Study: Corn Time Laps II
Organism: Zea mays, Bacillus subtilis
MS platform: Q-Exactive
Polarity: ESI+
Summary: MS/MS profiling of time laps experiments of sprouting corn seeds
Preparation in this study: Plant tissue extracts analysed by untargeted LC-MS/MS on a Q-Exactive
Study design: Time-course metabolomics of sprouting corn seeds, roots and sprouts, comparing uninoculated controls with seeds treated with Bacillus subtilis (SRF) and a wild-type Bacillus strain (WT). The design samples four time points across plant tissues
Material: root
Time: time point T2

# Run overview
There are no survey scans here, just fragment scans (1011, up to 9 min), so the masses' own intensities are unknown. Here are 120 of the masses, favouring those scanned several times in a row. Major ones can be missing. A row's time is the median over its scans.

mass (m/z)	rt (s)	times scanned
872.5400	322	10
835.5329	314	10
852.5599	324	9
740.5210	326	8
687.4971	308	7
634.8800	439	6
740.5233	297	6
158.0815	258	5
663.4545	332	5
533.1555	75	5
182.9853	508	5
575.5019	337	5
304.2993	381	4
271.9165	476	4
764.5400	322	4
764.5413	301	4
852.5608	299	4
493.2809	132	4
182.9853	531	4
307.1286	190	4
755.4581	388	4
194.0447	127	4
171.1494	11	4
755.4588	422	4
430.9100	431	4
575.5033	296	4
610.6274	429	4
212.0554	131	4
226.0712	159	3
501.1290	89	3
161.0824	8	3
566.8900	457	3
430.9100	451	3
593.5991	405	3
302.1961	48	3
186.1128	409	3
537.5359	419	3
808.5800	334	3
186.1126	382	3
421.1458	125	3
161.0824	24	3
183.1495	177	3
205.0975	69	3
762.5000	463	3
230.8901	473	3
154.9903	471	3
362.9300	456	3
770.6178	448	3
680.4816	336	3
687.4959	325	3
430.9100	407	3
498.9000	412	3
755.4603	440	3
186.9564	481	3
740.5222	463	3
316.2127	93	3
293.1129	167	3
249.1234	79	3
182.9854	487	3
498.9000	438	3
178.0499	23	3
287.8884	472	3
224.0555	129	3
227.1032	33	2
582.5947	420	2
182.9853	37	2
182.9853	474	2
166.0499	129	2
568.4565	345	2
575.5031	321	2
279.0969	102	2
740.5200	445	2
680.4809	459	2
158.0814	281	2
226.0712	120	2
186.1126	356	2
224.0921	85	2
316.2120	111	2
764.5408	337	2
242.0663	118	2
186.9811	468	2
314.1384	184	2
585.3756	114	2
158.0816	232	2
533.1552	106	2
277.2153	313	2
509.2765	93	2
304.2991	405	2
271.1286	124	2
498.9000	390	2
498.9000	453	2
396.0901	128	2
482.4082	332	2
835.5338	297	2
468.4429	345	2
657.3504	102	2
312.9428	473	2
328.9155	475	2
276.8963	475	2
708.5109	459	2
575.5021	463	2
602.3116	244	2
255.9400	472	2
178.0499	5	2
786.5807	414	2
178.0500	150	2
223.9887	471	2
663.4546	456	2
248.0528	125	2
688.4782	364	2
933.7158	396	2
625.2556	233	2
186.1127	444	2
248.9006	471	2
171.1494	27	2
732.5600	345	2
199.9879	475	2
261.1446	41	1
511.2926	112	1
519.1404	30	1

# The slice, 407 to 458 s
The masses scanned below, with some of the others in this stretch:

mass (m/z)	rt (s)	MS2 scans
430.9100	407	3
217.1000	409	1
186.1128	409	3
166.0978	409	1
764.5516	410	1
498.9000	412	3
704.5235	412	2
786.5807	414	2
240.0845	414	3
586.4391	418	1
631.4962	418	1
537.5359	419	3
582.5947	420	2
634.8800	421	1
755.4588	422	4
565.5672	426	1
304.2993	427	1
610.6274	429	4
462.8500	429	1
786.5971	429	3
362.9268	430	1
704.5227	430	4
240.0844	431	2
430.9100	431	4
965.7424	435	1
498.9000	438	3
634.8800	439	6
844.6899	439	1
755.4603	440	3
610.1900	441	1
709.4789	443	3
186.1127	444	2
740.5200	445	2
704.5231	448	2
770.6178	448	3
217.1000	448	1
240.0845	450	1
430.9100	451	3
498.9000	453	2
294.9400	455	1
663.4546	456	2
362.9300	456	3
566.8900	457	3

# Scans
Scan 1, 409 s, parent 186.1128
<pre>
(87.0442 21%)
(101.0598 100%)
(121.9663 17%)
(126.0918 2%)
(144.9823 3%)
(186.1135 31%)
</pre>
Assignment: Composition C9H16NO3+; not identified further.
Peak assignments: m/z 87.0442 C4H7O2+; m/z 101.0598 C5H9O2+; m/z 186.1135 precursor

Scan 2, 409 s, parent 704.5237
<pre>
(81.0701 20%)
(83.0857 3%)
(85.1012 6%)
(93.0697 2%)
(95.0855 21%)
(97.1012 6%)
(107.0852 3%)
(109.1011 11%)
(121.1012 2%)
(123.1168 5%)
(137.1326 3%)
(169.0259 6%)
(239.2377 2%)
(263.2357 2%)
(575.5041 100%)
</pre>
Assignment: Composition C38H75NO8P+; not identified further. Class: Glycerophospholipids.
Peak assignments: m/z 81.0701 C6H9+; m/z 85.1012 C6H13+; m/z 95.0855 C7H11+; m/z 97.1012 C7H13+; m/z 109.1011 C8H13+; m/z 123.1168 C9H15+; m/z 169.0259 C4H10O5P+; m/z 575.5041 C37H67O4+

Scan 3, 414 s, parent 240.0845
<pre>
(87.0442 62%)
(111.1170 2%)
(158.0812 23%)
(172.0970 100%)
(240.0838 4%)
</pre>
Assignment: Likely formula C9H15NO5 ([M+Na]+, ion C9H15NNaO5+). Class: Carboxylic acids and derivatives. This ion alone may not settle the call.
Peak assignments: m/z 87.0442 C4H7O2+; m/z 158.0812 C7H12NO3+; m/z 172.0970 C8H14NO3+; m/z 240.0838 precursor

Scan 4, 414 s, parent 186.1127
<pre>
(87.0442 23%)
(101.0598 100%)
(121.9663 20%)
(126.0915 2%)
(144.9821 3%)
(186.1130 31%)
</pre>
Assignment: Composition C9H16NO3+; not identified further.
Peak assignments: m/z 87.0442 C4H7O2+; m/z 101.0598 C5H9O2+; m/z 186.1130 precursor

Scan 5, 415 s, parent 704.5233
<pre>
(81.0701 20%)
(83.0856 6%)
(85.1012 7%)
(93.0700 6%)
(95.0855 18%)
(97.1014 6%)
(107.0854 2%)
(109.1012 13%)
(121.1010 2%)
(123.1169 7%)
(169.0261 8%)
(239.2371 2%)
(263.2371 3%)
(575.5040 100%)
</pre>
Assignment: Composition C38H75NO8P+; not identified further. Class: Glycerophospholipids.
Peak assignments: m/z 81.0701 C6H9+; m/z 83.0856 C6H11+; m/z 85.1012 C6H13+; m/z 93.0700 C7H9+; m/z 95.0855 C7H11+; m/z 97.1014 C7H13+; m/z 109.1012 C8H13+; m/z 123.1169 C9H15+; m/z 169.0261 C4H10O5P+; m/z 575.5040 C37H67O4+

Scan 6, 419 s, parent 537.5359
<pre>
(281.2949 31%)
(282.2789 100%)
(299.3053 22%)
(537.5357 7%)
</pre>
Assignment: Composition C34H69N2O2+; not identified further. Class: Fatty Acyls.
Peak assignments: m/z 281.2949 C18H37N2+; m/z 282.2789 C18H36NO+; m/z 299.3053 C18H39N2O+; m/z 537.5357 precursor

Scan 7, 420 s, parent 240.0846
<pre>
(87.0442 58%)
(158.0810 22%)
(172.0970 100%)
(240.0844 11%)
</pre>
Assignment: Likely formula C9H15NO5 ([M+Na]+, ion C9H15NNaO5+). Class: Carboxylic acids and derivatives. This ion alone may not settle the call.
Peak assignments: m/z 87.0442 C4H7O2+; m/z 158.0810 C7H12NO3+; m/z 172.0970 C8H14NO3+; m/z 240.0844 precursor

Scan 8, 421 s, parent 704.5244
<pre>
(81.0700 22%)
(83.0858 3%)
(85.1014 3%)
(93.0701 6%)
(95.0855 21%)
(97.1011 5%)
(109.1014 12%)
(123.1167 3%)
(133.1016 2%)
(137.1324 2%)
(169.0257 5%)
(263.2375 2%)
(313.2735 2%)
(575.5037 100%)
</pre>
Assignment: Composition C38H75NO8P+; not identified further. Class: Glycerophospholipids.
Peak assignments: m/z 81.0700 C6H9+; m/z 93.0701 C7H9+; m/z 95.0855 C7H11+; m/z 97.1011 C7H13+; m/z 109.1014 C8H13+; m/z 169.0257 C4H10O5P+; m/z 575.5037 C37H67O4+

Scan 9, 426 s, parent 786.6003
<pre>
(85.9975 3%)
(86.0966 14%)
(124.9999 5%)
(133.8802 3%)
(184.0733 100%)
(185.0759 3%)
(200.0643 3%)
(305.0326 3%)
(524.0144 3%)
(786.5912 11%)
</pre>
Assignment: phosphatidylcholine; PC 36:2; C44H84NO8P; [M+H]+.
Peak assignments: m/z 86.0966 C5H12N+; m/z 124.9999 C2H6O4P+; m/z 184.0733 C5H15NO4P+

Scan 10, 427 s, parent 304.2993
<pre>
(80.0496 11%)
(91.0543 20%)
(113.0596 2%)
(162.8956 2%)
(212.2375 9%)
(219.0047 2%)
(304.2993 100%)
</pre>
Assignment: Benzododecinium, CCCCCCCCCCCC[N+](C)(C)Cc1ccccc1 or a close isomer (C21H38N, [M]+). Class: Benzene and substituted derivatives.
Peak assignments: m/z 80.0496 C5H6N+; m/z 91.0543 C7H7+; m/z 212.2375 C14H30N+; m/z 304.2993 precursor

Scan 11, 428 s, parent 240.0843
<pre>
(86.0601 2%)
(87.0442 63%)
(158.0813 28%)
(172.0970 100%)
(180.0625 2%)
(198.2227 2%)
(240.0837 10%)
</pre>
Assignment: Likely formula C9H15NO5 ([M+Na]+, ion C9H15NNaO5+). Class: Carboxylic acids and derivatives. This ion alone may not settle the call.
Peak assignments: m/z 87.0442 C4H7O2+; m/z 158.0813 C7H12NO3+; m/z 172.0970 C8H14NO3+; m/z 240.0837 precursor

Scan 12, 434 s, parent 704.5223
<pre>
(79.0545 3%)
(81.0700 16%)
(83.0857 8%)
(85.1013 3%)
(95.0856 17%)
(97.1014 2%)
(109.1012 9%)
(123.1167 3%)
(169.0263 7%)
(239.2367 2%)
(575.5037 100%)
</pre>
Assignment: Composition C38H75NO8P+; not identified further. Class: Glycerophospholipids.
Peak assignments: m/z 81.0700 C6H9+; m/z 83.0857 C6H11+; m/z 95.0856 C7H11+; m/z 109.1012 C8H13+; m/z 169.0263 C4H10O5P+; m/z 575.5037 C37H67O4+

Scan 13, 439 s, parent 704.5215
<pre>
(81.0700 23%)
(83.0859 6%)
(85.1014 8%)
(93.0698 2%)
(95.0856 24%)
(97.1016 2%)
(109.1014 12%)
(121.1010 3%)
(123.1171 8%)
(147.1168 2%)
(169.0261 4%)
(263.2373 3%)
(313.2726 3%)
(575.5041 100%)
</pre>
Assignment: Composition C38H75NO8P+; not identified further. Class: Glycerophospholipids.
Peak assignments: m/z 81.0700 C6H9+; m/z 83.0859 C6H11+; m/z 85.1014 C6H13+; m/z 95.0856 C7H11+; m/z 109.1014 C8H13+; m/z 123.1171 C9H15+; m/z 169.0261 C4H10O5P+; m/z 575.5041 C37H67O4+

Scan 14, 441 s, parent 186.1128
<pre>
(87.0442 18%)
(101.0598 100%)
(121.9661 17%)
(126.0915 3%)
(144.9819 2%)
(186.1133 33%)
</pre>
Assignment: Composition C9H16NO3+; not identified further.
Peak assignments: m/z 87.0442 C4H7O2+; m/z 101.0598 C5H9O2+; m/z 186.1133 precursor

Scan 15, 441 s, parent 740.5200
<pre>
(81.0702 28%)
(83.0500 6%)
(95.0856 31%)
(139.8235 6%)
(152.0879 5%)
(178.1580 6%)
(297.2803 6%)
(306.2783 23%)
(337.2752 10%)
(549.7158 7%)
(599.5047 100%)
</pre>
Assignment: Lipid: PE 36:4 (C41H74NO8P, [M+H]+). Only the total of carbons and double bonds is known.
Peak assignments: m/z 81.0702 C6H9+; m/z 83.0500 C5H7O+; m/z 95.0856 C7H11+; m/z 297.2803 C19H37O2+; m/z 306.2783 C20H36NO+; m/z 337.2752 C21H37O3+; m/z 599.5047 C39H67O4+

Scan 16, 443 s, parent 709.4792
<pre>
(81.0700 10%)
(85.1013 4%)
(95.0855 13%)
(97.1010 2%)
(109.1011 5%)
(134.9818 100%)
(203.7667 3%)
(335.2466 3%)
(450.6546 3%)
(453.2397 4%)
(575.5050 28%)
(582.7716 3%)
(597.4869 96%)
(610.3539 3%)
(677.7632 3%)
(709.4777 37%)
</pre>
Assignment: Likely formula C38H71O8P ([M+Na]+, ion C38H71NaO8P+). Class: Glycerophospholipids.
Peak assignments: m/z 81.0700 C6H9+; m/z 85.1013 C6H13+; m/z 95.0855 C7H11+; m/z 109.1011 C8H13+; m/z 134.9818 CH5NaO4P+; m/z 453.2397 C22H39NaO6P+; m/z 575.5050 C37H67O4+; m/z 709.4777 precursor

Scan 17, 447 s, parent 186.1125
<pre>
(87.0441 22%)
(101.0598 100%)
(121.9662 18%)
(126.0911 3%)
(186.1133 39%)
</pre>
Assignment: Composition C9H16NO3+; not identified further.
Peak assignments: m/z 87.0441 C4H7O2+; m/z 101.0598 C5H9O2+; m/z 186.1133 precursor

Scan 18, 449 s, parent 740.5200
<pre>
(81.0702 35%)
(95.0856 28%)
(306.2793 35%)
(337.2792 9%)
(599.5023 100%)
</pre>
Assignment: phosphatidylethanolamine; PE 36:4; C41H74NO8P; [M+H]+.
Peak assignments: m/z 81.0702 C6H9+; m/z 95.0856 C7H11+; m/z 306.2793 C20H36NO+; m/z 599.5023 C39H67O4+

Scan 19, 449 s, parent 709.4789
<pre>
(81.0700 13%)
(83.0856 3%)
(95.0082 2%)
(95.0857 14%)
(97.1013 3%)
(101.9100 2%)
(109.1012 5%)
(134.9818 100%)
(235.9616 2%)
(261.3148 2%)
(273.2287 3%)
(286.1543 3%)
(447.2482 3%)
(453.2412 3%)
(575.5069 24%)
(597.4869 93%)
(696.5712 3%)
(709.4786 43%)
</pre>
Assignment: Likely formula C38H71O8P ([M+Na]+, ion C38H71NaO8P+). Class: Glycerophospholipids.
Peak assignments: m/z 81.0700 C6H9+; m/z 95.0857 C7H11+; m/z 109.1012 C8H13+; m/z 134.9818 CH5NaO4P+; m/z 709.4786 precursor

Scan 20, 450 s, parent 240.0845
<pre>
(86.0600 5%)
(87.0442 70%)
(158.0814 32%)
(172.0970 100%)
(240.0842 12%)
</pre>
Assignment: Composition C9H15NNaO5+; not identified further. This ion alone may not settle the call.
Peak assignments: m/z 86.0600 C4H8NO+; m/z 87.0442 C4H7O2+; m/z 158.0814 C7H12NO3+; m/z 172.0970 C8H14NO3+; m/z 240.0842 precursor

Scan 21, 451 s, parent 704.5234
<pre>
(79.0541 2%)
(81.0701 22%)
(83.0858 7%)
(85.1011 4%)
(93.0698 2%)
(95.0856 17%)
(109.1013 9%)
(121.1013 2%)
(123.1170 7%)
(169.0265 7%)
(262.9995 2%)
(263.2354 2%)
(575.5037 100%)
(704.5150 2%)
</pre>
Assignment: Composition C38H75NO8P+; not identified further. Class: Glycerophospholipids.
Peak assignments: m/z 81.0701 C6H9+; m/z 83.0858 C6H11+; m/z 95.0856 C7H11+; m/z 109.1013 C8H13+; m/z 123.1170 C9H15+; m/z 169.0265 C4H10O5P+; m/z 575.5037 C37H67O4+; m/z 704.5150 precursor

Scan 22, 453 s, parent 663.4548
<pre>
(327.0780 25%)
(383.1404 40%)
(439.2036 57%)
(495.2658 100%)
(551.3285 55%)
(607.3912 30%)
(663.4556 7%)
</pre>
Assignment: Neutral formula C42H63O4P ([M+H]+); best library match Tris(2,4-di-tert-butylphenyl)phosphate, SMILES O(c1ccc(C(C)(C)C)cc1C(C)(C)C)P(=O)(Oc1ccc(C(C)(C)C)cc1C(C)(C)C)Oc1ccc(C(C)(C)C)cc1C(C)(C)C. Belongs to Organic acids and derivatives / Organic phosphoric acids and derivatives.
Peak assignments: m/z 383.1404 C22H24O4P+; m/z 439.2036 C26H32O4P+; m/z 495.2658 C30H40O4P+; m/z 551.3285 C34H48O4P+; m/z 607.3912 C38H56O4P+; m/z 663.4556 precursor

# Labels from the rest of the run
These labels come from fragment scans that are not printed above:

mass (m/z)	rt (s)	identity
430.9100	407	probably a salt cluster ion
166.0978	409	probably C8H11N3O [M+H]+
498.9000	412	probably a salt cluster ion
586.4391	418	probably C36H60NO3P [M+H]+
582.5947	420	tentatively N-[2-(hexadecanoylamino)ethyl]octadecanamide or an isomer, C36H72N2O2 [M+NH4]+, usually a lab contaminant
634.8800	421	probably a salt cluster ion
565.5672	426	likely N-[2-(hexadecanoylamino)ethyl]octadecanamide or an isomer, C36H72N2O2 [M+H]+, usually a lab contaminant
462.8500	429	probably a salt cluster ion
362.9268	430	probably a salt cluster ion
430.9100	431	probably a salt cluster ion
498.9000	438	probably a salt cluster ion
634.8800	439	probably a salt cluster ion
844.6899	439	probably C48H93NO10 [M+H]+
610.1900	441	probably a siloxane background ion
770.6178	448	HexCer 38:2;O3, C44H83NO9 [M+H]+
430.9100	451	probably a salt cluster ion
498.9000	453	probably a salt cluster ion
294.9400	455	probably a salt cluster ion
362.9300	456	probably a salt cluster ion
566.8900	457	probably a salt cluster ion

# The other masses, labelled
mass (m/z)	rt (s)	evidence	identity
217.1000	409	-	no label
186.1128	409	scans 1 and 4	C9H16NO3+
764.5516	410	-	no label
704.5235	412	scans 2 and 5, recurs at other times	C38H75NO8P+ (perhaps background, or a peak's tail)
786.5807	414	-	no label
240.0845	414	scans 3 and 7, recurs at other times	probably C9H15NO5 [M+Na]+ (perhaps background, or a peak's tail)
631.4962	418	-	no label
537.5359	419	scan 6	C34H69N2O2+
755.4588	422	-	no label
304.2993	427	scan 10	Benzododecinium or an isomer, C21H38N [M]+, usually a lab contaminant
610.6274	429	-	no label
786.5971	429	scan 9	PC 36:2, C44H84NO8P [M+H]+
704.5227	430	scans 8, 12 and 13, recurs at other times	C38H75NO8P+ (perhaps background, or a peak's tail)
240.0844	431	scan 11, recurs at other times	probably C9H15NO5 [M+Na]+ (perhaps background, or a peak's tail)
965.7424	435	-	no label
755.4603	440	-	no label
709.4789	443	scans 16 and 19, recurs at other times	probably C38H71O8P [M+Na]+ (perhaps background, or a peak's tail)
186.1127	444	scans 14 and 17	C9H16NO3+
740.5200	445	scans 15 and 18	PE 36:4, C41H74NO8P [M+H]+
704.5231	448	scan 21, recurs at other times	C38H75NO8P+ (perhaps background, or a peak's tail)
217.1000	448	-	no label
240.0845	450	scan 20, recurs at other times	probably C9H15NNaO5+ (perhaps background, or a peak's tail)
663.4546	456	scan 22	putatively Tris(2,4-di-tert-butylphenyl)phosphate, C42H63O4P [M+H]+, usually a lab contaminant